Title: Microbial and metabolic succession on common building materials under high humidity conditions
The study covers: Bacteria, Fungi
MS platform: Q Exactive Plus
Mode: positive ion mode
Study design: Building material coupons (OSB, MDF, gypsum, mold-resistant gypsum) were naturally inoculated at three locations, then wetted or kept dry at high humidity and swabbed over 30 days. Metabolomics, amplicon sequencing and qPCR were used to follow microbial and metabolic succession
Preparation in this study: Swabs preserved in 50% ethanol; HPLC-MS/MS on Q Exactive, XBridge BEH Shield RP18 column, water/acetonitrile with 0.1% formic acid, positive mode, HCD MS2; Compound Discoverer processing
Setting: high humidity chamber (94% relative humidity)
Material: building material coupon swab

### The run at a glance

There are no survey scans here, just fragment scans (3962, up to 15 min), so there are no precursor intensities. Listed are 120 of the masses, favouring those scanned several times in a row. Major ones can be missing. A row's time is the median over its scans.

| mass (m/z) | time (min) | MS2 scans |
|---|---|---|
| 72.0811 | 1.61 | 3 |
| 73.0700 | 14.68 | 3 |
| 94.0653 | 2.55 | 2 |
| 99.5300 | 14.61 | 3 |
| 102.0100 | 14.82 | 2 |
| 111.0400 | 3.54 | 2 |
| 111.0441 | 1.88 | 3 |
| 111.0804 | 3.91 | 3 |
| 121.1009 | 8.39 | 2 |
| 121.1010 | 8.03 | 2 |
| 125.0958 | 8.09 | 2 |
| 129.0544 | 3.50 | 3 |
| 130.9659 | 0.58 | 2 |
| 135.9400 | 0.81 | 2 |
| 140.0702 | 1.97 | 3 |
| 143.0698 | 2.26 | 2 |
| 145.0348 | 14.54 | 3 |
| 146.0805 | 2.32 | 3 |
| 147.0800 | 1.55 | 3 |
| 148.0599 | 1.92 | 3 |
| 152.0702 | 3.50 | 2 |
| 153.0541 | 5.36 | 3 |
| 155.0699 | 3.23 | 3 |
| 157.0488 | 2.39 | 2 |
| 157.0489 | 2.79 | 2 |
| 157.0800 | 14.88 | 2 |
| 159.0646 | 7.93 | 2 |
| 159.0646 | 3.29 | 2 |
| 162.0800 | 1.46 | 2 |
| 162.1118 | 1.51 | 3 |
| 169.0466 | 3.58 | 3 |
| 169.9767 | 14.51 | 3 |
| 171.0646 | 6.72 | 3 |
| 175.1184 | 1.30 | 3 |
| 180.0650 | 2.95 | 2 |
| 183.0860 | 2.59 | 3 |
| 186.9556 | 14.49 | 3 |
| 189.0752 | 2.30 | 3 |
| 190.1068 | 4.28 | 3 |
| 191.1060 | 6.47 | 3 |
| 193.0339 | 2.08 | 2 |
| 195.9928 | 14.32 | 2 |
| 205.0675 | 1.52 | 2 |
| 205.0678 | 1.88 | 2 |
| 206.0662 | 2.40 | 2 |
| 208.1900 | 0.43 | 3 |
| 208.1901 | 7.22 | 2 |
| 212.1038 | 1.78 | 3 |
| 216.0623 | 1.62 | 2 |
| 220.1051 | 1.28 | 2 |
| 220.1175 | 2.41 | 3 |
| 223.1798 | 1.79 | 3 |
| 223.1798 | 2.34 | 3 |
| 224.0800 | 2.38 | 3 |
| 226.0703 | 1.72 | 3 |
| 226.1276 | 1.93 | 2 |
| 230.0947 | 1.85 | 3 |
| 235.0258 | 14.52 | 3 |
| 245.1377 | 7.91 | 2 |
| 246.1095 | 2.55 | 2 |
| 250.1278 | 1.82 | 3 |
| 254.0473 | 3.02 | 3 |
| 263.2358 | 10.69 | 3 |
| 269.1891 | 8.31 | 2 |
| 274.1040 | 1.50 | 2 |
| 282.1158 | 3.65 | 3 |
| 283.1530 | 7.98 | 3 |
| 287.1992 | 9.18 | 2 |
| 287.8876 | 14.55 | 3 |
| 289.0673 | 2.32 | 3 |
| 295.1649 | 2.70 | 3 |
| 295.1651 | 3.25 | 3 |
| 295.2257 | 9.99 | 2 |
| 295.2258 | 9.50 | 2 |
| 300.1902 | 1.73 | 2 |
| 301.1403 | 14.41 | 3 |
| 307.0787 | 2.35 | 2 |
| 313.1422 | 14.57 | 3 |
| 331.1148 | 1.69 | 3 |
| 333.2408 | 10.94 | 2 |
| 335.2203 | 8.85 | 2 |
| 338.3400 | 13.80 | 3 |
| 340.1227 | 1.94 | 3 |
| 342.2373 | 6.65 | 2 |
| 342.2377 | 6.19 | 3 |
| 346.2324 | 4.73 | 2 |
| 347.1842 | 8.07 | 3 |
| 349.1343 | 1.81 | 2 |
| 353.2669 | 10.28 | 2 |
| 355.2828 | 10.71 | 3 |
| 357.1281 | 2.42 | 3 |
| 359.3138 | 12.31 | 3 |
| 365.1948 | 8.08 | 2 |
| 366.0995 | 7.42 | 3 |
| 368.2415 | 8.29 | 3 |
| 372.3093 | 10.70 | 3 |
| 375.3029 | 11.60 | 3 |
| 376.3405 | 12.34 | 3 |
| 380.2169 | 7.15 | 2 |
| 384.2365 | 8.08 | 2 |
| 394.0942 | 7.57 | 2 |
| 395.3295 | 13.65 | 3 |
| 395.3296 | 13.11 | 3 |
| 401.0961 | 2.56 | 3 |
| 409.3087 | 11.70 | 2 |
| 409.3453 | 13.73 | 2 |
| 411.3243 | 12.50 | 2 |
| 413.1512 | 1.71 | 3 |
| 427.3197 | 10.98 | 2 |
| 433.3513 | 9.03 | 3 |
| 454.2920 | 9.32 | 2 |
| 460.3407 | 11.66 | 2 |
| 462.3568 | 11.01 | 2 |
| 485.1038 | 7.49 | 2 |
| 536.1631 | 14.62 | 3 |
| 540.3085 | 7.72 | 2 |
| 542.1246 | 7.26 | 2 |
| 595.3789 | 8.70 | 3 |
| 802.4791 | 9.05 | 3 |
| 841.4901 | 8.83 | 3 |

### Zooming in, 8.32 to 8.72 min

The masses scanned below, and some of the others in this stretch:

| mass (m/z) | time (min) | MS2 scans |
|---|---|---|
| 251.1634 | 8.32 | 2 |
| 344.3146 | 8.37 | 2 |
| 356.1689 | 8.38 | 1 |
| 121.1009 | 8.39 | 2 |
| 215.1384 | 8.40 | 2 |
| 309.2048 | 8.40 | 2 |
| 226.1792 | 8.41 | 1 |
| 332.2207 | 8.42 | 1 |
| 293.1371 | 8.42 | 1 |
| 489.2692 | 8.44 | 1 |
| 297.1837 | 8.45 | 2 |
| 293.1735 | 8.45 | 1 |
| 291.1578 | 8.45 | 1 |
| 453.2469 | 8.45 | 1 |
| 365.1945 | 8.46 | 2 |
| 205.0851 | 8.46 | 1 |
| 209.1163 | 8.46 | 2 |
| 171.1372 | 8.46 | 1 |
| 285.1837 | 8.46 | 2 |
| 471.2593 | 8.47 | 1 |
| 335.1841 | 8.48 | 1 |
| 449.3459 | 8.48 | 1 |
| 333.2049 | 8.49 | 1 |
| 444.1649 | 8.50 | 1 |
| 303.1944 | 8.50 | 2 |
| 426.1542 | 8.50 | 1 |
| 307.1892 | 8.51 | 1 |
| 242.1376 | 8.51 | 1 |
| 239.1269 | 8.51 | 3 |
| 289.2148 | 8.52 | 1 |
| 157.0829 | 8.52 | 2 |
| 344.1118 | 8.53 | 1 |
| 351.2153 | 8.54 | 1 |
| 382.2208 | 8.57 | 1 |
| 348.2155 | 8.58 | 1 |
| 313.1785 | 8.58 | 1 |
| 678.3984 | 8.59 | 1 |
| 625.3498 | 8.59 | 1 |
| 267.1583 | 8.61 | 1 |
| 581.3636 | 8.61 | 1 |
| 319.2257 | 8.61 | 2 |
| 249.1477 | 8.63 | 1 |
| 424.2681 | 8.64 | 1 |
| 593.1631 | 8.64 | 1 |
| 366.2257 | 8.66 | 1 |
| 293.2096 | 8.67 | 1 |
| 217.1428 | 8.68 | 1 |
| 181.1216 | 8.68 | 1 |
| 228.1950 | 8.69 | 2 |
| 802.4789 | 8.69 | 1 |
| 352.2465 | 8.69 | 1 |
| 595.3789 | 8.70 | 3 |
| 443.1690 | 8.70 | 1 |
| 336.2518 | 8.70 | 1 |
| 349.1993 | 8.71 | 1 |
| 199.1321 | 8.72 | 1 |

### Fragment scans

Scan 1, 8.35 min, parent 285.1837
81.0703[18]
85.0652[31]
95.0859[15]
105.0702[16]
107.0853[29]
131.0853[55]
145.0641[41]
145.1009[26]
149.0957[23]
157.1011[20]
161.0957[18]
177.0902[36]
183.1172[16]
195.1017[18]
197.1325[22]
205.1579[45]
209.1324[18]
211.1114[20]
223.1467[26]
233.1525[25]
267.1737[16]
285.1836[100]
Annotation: Ion formula C19H25O2+; adduct and structure open. Confidence 1.00.
Peak formulas, by exact mass: 81.0703: C6H9+; 85.0652: C5H9O+; 95.0859: C7H11+; 105.0702: C8H9+; 107.0853: C8H11+; 131.0853: C10H11+; 145.0641: C10H9O+; 145.1009: C11H13+; 149.0957: C10H13O+; 157.1011: C12H13+; 161.0957: C11H13O+; 177.0902: C11H13O2+; 183.1172: C14H15+; 197.1325: C15H17+ (C4H8O2 lost); 205.1579: C14H21O+ (C5H4O lost); 209.1324: C16H17+ (C3H8O2 lost); 211.1114: C15H15O+ (C4H10O lost); 233.1525: C15H21O2+ (C4H4 lost); 267.1737: C19H23O+ (H2O lost); 285.1836: C19H25O2+ precursor

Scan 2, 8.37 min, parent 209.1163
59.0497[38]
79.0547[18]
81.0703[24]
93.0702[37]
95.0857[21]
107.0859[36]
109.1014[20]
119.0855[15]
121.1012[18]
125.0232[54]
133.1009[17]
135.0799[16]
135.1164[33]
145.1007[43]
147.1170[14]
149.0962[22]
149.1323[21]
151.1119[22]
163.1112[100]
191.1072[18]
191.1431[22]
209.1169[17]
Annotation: Ion formula C12H17O3+; adduct and structure open. Confidence 1.00.
Peak formulas, by exact mass: 59.0497: C3H7O+; 79.0547: C6H7+; 81.0703: C6H9+; 93.0702: C7H9+; 95.0857: C7H11+; 107.0859: C8H11+; 109.1014: C8H13+; 119.0855: C9H11+ (C3H6O3 lost); 121.1012: C9H13+ (C3H4O3 lost); 125.0232: C6H5O3+ (C6H12 lost); 133.1009: C10H13+ (C2H4O3 lost); 135.0799: C9H11O+ (C3H6O2 lost); 135.1164: C10H15+ (C2H2O3 lost); 145.1007: C11H13+ (CH2O2 + H2O lost); 147.1170: C11H15+ (CH2O3 lost); 149.0962: C10H13O+ (C2H4O2 lost); 151.1119: C10H15O+ (C2H2O2 lost); 163.1112: C11H15O+ (CH2O2 lost); 191.1072: C12H15O2+ (H2O lost); 209.1169: C12H17O3+ precursor

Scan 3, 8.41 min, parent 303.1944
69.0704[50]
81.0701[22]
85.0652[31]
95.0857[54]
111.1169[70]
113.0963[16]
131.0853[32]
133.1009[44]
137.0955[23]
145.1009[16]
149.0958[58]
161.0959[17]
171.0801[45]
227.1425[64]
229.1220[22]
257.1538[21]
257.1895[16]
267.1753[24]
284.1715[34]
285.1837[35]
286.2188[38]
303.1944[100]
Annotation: Ion formula C19H27O3+; adduct and structure open. Confidence 1.00.
Peak formulas, by exact mass: 69.0704: C5H9+; 81.0701: C6H9+; 85.0652: C5H9O+; 95.0857: C7H11+; 111.1169: C8H15+; 113.0963: C7H13O+; 131.0853: C10H11+; 133.1009: C10H13+; 137.0955: C9H13O+; 145.1009: C11H13+; 149.0958: C10H13O+; 161.0959: C11H13O+; 171.0801: C12H11O+; 227.1425: C16H19O+ (C3H8O2 lost); 229.1220: C15H17O2+ (C4H10O lost); 257.1538: C17H21O2+ (C2H6O lost); 257.1895: C18H25O+ (CH2O2 lost); 285.1837: C19H25O2+ (H2O lost); 303.1944: C19H27O3+ precursor

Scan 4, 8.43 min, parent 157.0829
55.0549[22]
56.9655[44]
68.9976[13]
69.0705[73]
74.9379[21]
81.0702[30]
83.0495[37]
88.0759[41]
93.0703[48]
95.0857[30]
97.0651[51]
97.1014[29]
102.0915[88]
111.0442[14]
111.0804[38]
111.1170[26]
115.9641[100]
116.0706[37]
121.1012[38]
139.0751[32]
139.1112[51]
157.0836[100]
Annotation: Best ion formula, uncertain: C6H14NaO3+. This ion alone may not settle the call. Much of the strong signal is not assigned to this ion.

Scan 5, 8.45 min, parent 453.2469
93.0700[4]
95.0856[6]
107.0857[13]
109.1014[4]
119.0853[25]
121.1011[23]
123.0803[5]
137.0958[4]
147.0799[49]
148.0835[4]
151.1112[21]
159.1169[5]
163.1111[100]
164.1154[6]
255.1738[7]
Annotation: Likely formula C24H36O8 ([M+H]+, ion C24H37O8+). Confidence 0.85.
Peak formulas, by exact mass: 93.0700: C7H9+; 95.0856: C7H11+; 107.0857: C8H11+; 109.1014: C8H13+; 119.0853: C9H11+; 121.1011: C9H13+; 123.0803: C8H11O+; 137.0958: C9H13O+; 147.0799: C10H11O+; 151.1112: C10H15O+; 159.1169: C12H15+; 163.1111: C11H15O+; 255.1738: C18H23O+

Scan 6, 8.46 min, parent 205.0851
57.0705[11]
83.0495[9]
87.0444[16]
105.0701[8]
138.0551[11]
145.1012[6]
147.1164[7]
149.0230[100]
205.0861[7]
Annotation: Ion formula C12H13O3+; adduct and structure open. Confidence 1.00.
Peak formulas, by exact mass: 57.0705: C4H9+; 83.0495: C5H7O+; 87.0444: C4H7O2+; 105.0701: C8H9+; 149.0230: C8H5O3+ (C4H8 lost); 205.0861: C12H13O3+ precursor

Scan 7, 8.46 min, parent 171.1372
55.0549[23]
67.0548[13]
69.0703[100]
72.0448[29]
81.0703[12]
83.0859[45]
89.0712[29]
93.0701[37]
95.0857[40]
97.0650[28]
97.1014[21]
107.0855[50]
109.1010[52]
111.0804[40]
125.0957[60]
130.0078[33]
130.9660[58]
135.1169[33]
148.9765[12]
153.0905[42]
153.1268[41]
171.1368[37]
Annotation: Ion formula C10H19O2+; adduct and structure open. Confidence 0.92.
Peak formulas, by exact mass: 55.0549: C4H7+; 67.0548: C5H7+; 69.0703: C5H9+; 81.0703: C6H9+ (C4H10O2 lost); 83.0859: C6H11+ (C4H8O2 lost); 93.0701: C7H9+; 95.0857: C7H11+ (C3H8O2 lost); 97.0650: C6H9O+ (C4H10O lost); 97.1014: C7H13+ (C3H6O2 lost); 107.0855: C8H11+; 109.1010: C8H13+ (C2H6O2 lost); 111.0804: C7H11O+ (C3H8O lost); 125.0957: C8H13O+ (C2H6O lost); 135.1169: C10H15+ (2 H2O lost); 153.1268: C10H17O+ (H2O lost); 171.1368: C10H19O2+ precursor

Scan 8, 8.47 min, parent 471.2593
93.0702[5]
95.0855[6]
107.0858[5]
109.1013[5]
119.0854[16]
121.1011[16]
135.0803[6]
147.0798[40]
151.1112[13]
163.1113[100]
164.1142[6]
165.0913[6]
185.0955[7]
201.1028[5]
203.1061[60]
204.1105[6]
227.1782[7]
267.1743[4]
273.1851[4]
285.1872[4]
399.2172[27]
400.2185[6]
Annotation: Low-mass fragments fit 165.0913 C10H13O2+, 135.0803 C9H11O+, 121.1011 C9H13+, 119.0854 C9H11+, 109.1013 C8H13+, 107.0858 C8H11+, 95.0855 C7H11+. No formula scored well. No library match.

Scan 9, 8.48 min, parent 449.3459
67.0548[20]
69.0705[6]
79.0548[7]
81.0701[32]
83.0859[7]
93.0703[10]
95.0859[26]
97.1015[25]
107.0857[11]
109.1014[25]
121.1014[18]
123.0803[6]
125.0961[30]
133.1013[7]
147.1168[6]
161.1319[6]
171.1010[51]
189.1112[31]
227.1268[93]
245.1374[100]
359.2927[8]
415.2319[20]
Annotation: Best ion formula, uncertain: C24H49O7+. Confidence 0.51.
Peak formulas, by exact mass: 67.0548: C5H7+; 69.0705: C5H9+; 79.0548: C6H7+; 81.0701: C6H9+; 83.0859: C6H11+; 93.0703: C7H9+; 95.0859: C7H11+; 97.1015: C7H13+; 107.0857: C8H11+; 109.1014: C8H13+; 121.1014: C9H13+; 123.0803: C8H11O+; 125.0961: C8H13O+; 133.1013: C10H13+; 147.1168: C11H15+; 161.1319: C12H17+; 171.1010: C9H15O3+; 189.1112: C9H17O4+; 227.1268: C12H19O4+; 245.1374: C12H21O5+; 359.2927: C24H39O2+

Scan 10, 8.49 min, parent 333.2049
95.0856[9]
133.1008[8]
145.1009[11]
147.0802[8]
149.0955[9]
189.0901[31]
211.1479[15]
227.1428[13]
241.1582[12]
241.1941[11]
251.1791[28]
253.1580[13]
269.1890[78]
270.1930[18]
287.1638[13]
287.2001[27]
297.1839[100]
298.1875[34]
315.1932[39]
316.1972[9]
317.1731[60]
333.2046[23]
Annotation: Ion formula C20H29O4+; adduct and structure open. Confidence 1.00.
Peak formulas, by exact mass: 95.0856: C7H11+; 133.1008: C10H13+; 145.1009: C11H13+; 147.0802: C10H11O+; 149.0955: C10H13O+; 189.0901: C12H13O2+; 211.1479: C16H19+; 227.1428: C16H19O+; 241.1582: C17H21O+ (C3H8O3 lost); 241.1941: C18H25+ (C2H4O4 lost); 251.1791: C19H23+; 253.1580: C18H21O+; 269.1890: C19H25O+ (CH2O2 + H2O lost); 287.1638: C18H23O3+ (C2H6O lost); 287.2001: C19H27O2+ (CH2O2 lost); 297.1839: C20H25O2+ (2 H2O lost); 317.1731: C19H25O4+ (CH4 lost); 333.2046: C20H29O4+ precursor

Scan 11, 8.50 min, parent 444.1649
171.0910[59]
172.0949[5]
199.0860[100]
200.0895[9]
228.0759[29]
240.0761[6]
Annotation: Tentatively BRD-K35234321-001-01-9, CC1C(=O)N2c3ccccc3C3(O)CC4C(=O)NC(C)(c5nc6ccccc6c(=O)n54)N1C23 (C24H21N5O4, [M+H]+). Confidence 0.56. Class: Diazanaphthalenes.
Peak formulas, by exact mass: 171.0910: C11H11N2+; 199.0860: C12H11N2O+; 228.0759: C12H10N3O2+; 240.0761: C13H10N3O2+
Structure candidates for C24H21N5O4 [M+H]+, most likely first: BRD-K35234321-001-01-9, CC1C(=O)N2c3ccccc3C3(O)CC4C(=O)NC(C)(c5nc6ccccc6c(=O)n54)N1C23: 56%; CC1NC2N(C1=O)c1ccccc1C21CC2c3nc4ccccc4c(=O)n3C(O1)C(=O)N2C: 4%; Fumiquinazoline, CC1NC2N(C1=O)c1ccccc1C21CC2C(=O)NC(C)(O1)c1nc3ccccc3c(=O)n12: 3%; something else: 37%

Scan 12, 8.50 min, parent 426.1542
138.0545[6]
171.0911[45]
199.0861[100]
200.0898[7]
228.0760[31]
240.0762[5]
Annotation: Appears at about the same time as scan 11, and together they fit one molecule, C24H21N5O4, as [M+H]+ there and [M+H-H2O]+ here. That would make the ion C24H20N5O3+.
Peak formulas, by exact mass: 138.0545: C7H8NO2+; 171.0911: C11H11N2+; 199.0861: C12H11N2O+; 228.0760: C12H10N3O2+; 240.0762: C13H10N3O2+

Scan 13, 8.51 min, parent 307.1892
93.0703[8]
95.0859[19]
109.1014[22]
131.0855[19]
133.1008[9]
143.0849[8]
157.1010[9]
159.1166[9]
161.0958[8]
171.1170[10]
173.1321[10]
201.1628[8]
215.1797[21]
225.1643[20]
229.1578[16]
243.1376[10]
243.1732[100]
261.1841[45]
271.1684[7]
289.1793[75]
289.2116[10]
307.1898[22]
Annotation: Ion formula C18H27O4+; adduct and structure open. Confidence 1.00.
Peak formulas, by exact mass: 93.0703: C7H9+; 95.0859: C7H11+; 109.1014: C8H13+; 131.0855: C10H11+; 133.1008: C10H13+; 143.0849: C11H11+; 157.1010: C12H13+; 159.1166: C12H15+; 161.0958: C11H13O+; 171.1170: C13H15+; 173.1321: C13H17+; 201.1628: C15H21+; 215.1797: C16H23+ (C2H4O4 lost); 225.1643: C17H21+; 229.1578: C16H21O+ (C2H6O3 lost); 243.1376: C16H19O2+; 243.1732: C17H23O+ (CH2O2 + H2O lost); 261.1841: C17H25O2+ (CH2O2 lost); 271.1684: C18H23O2+ (2 H2O lost); 289.1793: C18H25O3+ (H2O lost); 307.1898: C18H27O4+ precursor

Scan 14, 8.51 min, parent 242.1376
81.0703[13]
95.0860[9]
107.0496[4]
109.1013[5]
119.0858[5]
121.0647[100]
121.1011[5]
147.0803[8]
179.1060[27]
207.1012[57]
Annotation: Likely formula C12H16O4 ([M+NH4]+, ion C12H20NO4+). Confidence 0.99.
Peak formulas, by exact mass: 81.0703: C6H9+; 95.0860: C7H11+; 107.0496: C7H7O+; 109.1013: C8H13+; 119.0858: C9H11+; 121.0647: C8H9O+; 121.1011: C9H13+; 147.0803: C10H11O+; 179.1060: C11H15O2+ (CH5NO2 lost); 207.1012: C12H15O3+ (H2O + NH3 lost)

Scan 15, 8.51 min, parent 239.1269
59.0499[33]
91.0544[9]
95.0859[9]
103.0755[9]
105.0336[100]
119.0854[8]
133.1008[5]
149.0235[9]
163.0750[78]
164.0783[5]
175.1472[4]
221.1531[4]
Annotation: Likely formula C13H18O4 ([M+H]+, ion C13H19O4+). Confidence 0.92. Class: Benzene and substituted derivatives.
Peak formulas, by exact mass: 59.0499: C3H7O+; 91.0544: C7H7+; 95.0859: C7H11+; 103.0755: C5H11O2+; 105.0336: C7H5O+; 119.0854: C9H11+; 133.1008: C10H13+; 163.0750: C10H11O2+ (C3H8O2 lost)

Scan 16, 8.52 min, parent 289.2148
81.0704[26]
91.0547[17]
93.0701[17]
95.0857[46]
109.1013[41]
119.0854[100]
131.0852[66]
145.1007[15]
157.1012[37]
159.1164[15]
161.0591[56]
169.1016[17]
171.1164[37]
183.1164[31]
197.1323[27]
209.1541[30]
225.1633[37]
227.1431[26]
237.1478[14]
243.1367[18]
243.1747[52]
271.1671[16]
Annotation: Ion formula C19H29O2+; adduct and structure open. Confidence 1.00.
Peak formulas, by exact mass: 81.0704: C6H9+; 91.0547: C7H7+; 93.0701: C7H9+; 95.0857: C7H11+; 109.1013: C8H13+; 119.0854: C9H11+; 131.0852: C10H11+; 145.1007: C11H13+; 157.1012: C12H13+; 159.1164: C12H15+; 161.0591: C10H9O2+; 171.1164: C13H15+; 209.1541: C13H21O2+ (C6H8 lost); 225.1633: C17H21+; 227.1431: C16H19O+; 243.1747: C17H23O+ (C2H6O lost)

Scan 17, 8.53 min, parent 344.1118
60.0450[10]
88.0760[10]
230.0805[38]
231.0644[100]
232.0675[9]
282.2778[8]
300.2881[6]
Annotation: Likely formula C18H17NO6 ([M+H]+, ion C18H18NO6+). Confidence 0.90. Class: Pyrans.
Peak formulas, by exact mass: 60.0450: C2H6NO+; 88.0760: C4H10NO+; 230.0805: C13H12NO3+; 231.0644: C13H11O4+
Structure candidates for C18H17NO6 [M+H]+, most likely first: Pestalamide A, CC(CC(=O)NC(=O)c1coc(Cc2ccccc2)cc1=O)C(=O)O: 52%; CC(CC(=O)O)C(=O)NC(=O)c1coc(Cc2ccccc2)cc1=O (in silico): 3%; something else: 45%

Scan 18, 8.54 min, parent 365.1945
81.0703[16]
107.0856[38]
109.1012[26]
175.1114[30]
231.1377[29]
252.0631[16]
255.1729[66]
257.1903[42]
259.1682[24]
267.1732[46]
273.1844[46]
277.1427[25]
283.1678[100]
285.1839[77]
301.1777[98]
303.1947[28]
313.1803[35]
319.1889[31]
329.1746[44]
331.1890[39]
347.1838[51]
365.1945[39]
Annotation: Likely formula C20H28O6 ([M+H]+, ion C20H29O6+). Confidence 0.90.
Peak formulas, by exact mass: 81.0703: C6H9+; 107.0856: C8H11+; 109.1012: C8H13+; 175.1114: C12H15O+; 231.1377: C15H19O2+; 252.0631: C12H12O6+•; 257.1903: C18H25O+; 259.1682: C17H23O2+; 267.1732: C19H23O+; 273.1844: C18H25O2+ (C2H4O4 lost); 277.1427: C16H21O4+ (C4H8O2 lost); 283.1678: C19H23O2+; 285.1839: C19H25O2+ (CH4O4 lost); 303.1947: C19H27O3+ (CH2O3 lost); 319.1889: C19H27O4+ (CH2O2 lost); 329.1746: C20H25O4+ (2 H2O lost); 347.1838: C20H27O5+ (H2O lost); 365.1945: C20H29O6+ precursor

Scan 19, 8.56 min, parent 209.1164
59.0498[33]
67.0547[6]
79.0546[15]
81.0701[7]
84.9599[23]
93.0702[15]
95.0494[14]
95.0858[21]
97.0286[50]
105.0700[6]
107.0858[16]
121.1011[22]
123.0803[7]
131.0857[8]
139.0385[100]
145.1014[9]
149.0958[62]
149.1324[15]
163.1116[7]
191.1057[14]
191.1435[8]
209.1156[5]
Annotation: Ion formula C12H17O3+; adduct and structure open. Confidence 1.00.
Peak formulas, by exact mass: 59.0498: C3H7O+; 67.0547: C5H7+; 79.0546: C6H7+; 81.0701: C6H9+; 93.0702: C7H9+; 95.0494: C6H7O+; 95.0858: C7H11+; 97.0286: C5H5O2+; 105.0700: C8H9+; 107.0858: C8H11+; 121.1011: C9H13+ (C3H4O3 lost); 123.0803: C8H11O+ (C4H6O2 lost); 131.0857: C10H11+ (C2H6O3 lost); 139.0385: C7H7O3+ (C5H10 lost); 145.1014: C11H13+ (CH2O2 + H2O lost); 149.0958: C10H13O+ (C2H4O2 lost); 163.1116: C11H15O+ (CH2O2 lost); 191.1057: C12H15O2+ (H2O lost); 209.1156: C12H17O3+ precursor

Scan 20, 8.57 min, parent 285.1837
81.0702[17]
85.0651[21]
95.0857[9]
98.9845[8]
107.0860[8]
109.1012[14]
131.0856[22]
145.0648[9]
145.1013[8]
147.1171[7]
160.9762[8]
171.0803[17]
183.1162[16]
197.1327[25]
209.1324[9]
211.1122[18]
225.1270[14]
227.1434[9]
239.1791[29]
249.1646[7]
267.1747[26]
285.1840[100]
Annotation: Ion formula C19H25O2+; adduct and structure open. Confidence 1.00.
Peak formulas, by exact mass: 81.0702: C6H9+; 85.0651: C5H9O+; 95.0857: C7H11+; 107.0860: C8H11+; 109.1012: C8H13+; 131.0856: C10H11+; 145.0648: C10H9O+; 145.1013: C11H13+; 147.1171: C11H15+; 171.0803: C12H11O+; 183.1162: C14H15+; 197.1327: C15H17+ (C4H8O2 lost); 209.1324: C16H17+ (C3H8O2 lost); 211.1122: C15H15O+ (C4H10O lost); 225.1270: C16H17O+ (C3H8O lost); 227.1434: C16H19O+ (C3H6O lost); 239.1791: C18H23+ (CH2O2 lost); 249.1646: C19H21+ (2 H2O lost); 267.1747: C19H23O+ (H2O lost); 285.1840: C19H25O2+ precursor

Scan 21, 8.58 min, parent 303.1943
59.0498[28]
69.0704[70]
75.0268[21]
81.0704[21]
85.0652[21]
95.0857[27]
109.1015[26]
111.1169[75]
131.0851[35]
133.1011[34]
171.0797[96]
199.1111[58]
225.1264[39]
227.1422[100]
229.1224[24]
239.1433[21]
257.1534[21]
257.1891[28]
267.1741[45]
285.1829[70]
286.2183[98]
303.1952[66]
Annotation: Likely formula C19H26O3 ([M+H]+, ion C19H27O3+). Confidence 0.73.
Peak formulas, by exact mass: 59.0498: C3H7O+; 69.0704: C5H9+; 81.0704: C6H9+; 85.0652: C5H9O+; 95.0857: C7H11+; 109.1015: C8H13+; 111.1169: C8H15+; 131.0851: C10H11+; 133.1011: C10H13+; 171.0797: C12H11O+; 199.1111: C14H15O+; 225.1264: C16H17O+; 227.1422: C16H19O+ (C3H8O2 lost); 229.1224: C15H17O2+ (C4H10O lost); 239.1433: C17H19O+; 257.1534: C17H21O2+ (C2H6O lost); 257.1891: C18H25O+ (CH2O2 lost); 267.1741: C19H23O+ (2 H2O lost); 303.1952: C19H27O3+ precursor

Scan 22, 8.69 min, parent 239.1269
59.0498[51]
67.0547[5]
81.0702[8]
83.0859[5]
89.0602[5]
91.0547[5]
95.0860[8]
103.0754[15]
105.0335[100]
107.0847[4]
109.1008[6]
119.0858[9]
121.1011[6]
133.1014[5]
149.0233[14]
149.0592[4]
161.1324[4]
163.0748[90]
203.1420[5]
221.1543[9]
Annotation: Likely formula C13H18O4 ([M+H]+, ion C13H19O4+). Confidence 0.96.
Peak formulas, by exact mass: 59.0498: C3H7O+; 67.0547: C5H7+; 81.0702: C6H9+; 83.0859: C6H11+; 89.0602: C4H9O2+; 91.0547: C7H7+; 95.0860: C7H11+; 103.0754: C5H11O2+; 105.0335: C7H5O+; 107.0847: C8H11+; 109.1008: C8H13+; 119.0858: C9H11+; 121.1011: C9H13+; 133.1014: C10H13+; 149.0592: C9H9O2+ (C4H10O2 lost); 161.1324: C12H17+ (CH2O4 lost); 163.0748: C10H11O2+ (C3H8O2 lost)
Structure candidates for C13H18O4 [M+H]+, most likely first: 2-[2-(2-methoxyethoxy)ethoxy]-1-phenylethanone, COCCOCCOCC(=O)c1ccccc1: 14%; 1-(2-hydroxypropoxy)propan-2-yl benzoate, CC(O)COCC(C)OC(=O)c1ccccc1: 9%; something else: 77%

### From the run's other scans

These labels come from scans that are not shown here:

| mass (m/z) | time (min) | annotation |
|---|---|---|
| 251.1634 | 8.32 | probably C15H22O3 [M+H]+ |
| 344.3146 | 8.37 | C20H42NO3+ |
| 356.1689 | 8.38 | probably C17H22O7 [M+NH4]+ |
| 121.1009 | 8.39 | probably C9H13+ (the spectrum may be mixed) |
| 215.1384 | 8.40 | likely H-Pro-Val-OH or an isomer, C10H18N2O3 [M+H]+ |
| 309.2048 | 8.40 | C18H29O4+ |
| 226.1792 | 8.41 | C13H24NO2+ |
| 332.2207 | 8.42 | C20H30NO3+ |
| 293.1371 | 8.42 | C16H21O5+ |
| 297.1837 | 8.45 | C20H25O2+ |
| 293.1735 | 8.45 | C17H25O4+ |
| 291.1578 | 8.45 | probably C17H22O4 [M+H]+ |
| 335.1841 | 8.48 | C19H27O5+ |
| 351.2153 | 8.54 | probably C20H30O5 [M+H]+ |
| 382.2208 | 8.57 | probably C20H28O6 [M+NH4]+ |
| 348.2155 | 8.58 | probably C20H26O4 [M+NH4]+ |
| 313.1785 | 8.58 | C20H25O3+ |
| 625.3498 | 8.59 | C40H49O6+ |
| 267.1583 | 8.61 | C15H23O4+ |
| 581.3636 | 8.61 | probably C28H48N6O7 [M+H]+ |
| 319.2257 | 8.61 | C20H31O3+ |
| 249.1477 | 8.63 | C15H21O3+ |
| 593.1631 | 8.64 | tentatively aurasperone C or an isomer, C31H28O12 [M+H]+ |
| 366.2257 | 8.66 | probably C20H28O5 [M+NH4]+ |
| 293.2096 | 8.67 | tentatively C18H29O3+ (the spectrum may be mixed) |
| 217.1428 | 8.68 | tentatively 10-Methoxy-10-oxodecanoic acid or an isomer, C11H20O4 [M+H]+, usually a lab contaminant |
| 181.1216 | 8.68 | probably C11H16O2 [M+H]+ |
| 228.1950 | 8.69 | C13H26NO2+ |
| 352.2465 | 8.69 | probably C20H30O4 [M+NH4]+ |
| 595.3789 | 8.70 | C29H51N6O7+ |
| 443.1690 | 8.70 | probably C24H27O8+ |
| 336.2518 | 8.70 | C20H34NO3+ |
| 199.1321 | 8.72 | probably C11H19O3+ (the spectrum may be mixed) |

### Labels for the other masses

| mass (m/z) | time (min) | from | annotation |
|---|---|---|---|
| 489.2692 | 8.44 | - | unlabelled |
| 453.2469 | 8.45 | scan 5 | probably C24H36O8 [M+H]+ |
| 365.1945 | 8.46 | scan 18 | probably C20H28O6 [M+H]+ |
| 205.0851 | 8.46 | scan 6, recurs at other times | C12H13O3+ (perhaps background, or a peak's tail) |
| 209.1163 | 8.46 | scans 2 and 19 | C12H17O3+ |
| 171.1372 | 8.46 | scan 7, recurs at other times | C10H19O2+ (perhaps background, or a peak's tail) |
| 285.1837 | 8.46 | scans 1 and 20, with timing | probably [M+H-H2O]+ of the molecule that gives 303.1944 (C19H26O3) |
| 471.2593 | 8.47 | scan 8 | unlabelled |
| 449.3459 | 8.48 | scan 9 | tentatively C24H49O7+ |
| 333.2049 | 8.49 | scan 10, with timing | probably [M+H-H2O]+ of the molecule that gives 351.2153 (C20H30O5) |
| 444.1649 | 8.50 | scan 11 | tentatively BRD-K35234321-001-01-9, C24H21N5O4 [M+H]+ |
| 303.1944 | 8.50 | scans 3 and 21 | probably C19H26O3 [M+H]+ |
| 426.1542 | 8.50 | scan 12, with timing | probably [M+H-H2O]+ of the molecule that gives 444.1649 (tentatively BRD-K35234321-001-01-9) |
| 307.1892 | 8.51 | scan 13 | C18H27O4+ |
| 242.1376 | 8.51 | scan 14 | probably C12H16O4 [M+NH4]+ |
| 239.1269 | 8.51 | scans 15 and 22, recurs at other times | probably C13H18O4 [M+H]+ (perhaps background, or a peak's tail) |
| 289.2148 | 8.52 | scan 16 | C19H29O2+ |
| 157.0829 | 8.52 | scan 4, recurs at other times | tentatively C6H14NaO3+ (the spectrum may be mixed) (perhaps background, or a peak's tail) |
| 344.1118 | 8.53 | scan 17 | probably C18H17NO6 [M+H]+ |
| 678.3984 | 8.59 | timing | probably [2M+NH4]+ of the molecule that gives 348.2155 (C20H26O4) |
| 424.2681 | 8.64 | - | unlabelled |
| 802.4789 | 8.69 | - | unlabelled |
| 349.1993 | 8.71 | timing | probably [M+H]+ of the molecule that gives 366.2257 (C20H28O5) |

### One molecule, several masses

- At 8.50 min, 2 masses probably come from one molecule, tentatively BRD-K35234321-001-01-9 (C24H21N5O4): 444.1649 [M+H]+ and 426.1542 [M+H-H2O]+.
- At 8.50 min, 2 masses probably come from one molecule, C19H26O3: 303.1944 [M+H]+ and 285.1837 [M+H-H2O]+.
- At 8.54 min, 2 masses probably come from one molecule, C20H30O5: 351.2153 [M+H]+ and 333.2049 [M+H-H2O]+.
- At 8.58 min, 2 masses probably come from one molecule, C20H26O4: 348.2155 [M+NH4]+ and 678.3984 [2M+NH4]+.
- At 8.66 min, 2 masses probably come from one molecule, C20H28O5: 366.2257 [M+NH4]+ and 349.1993 [M+H]+.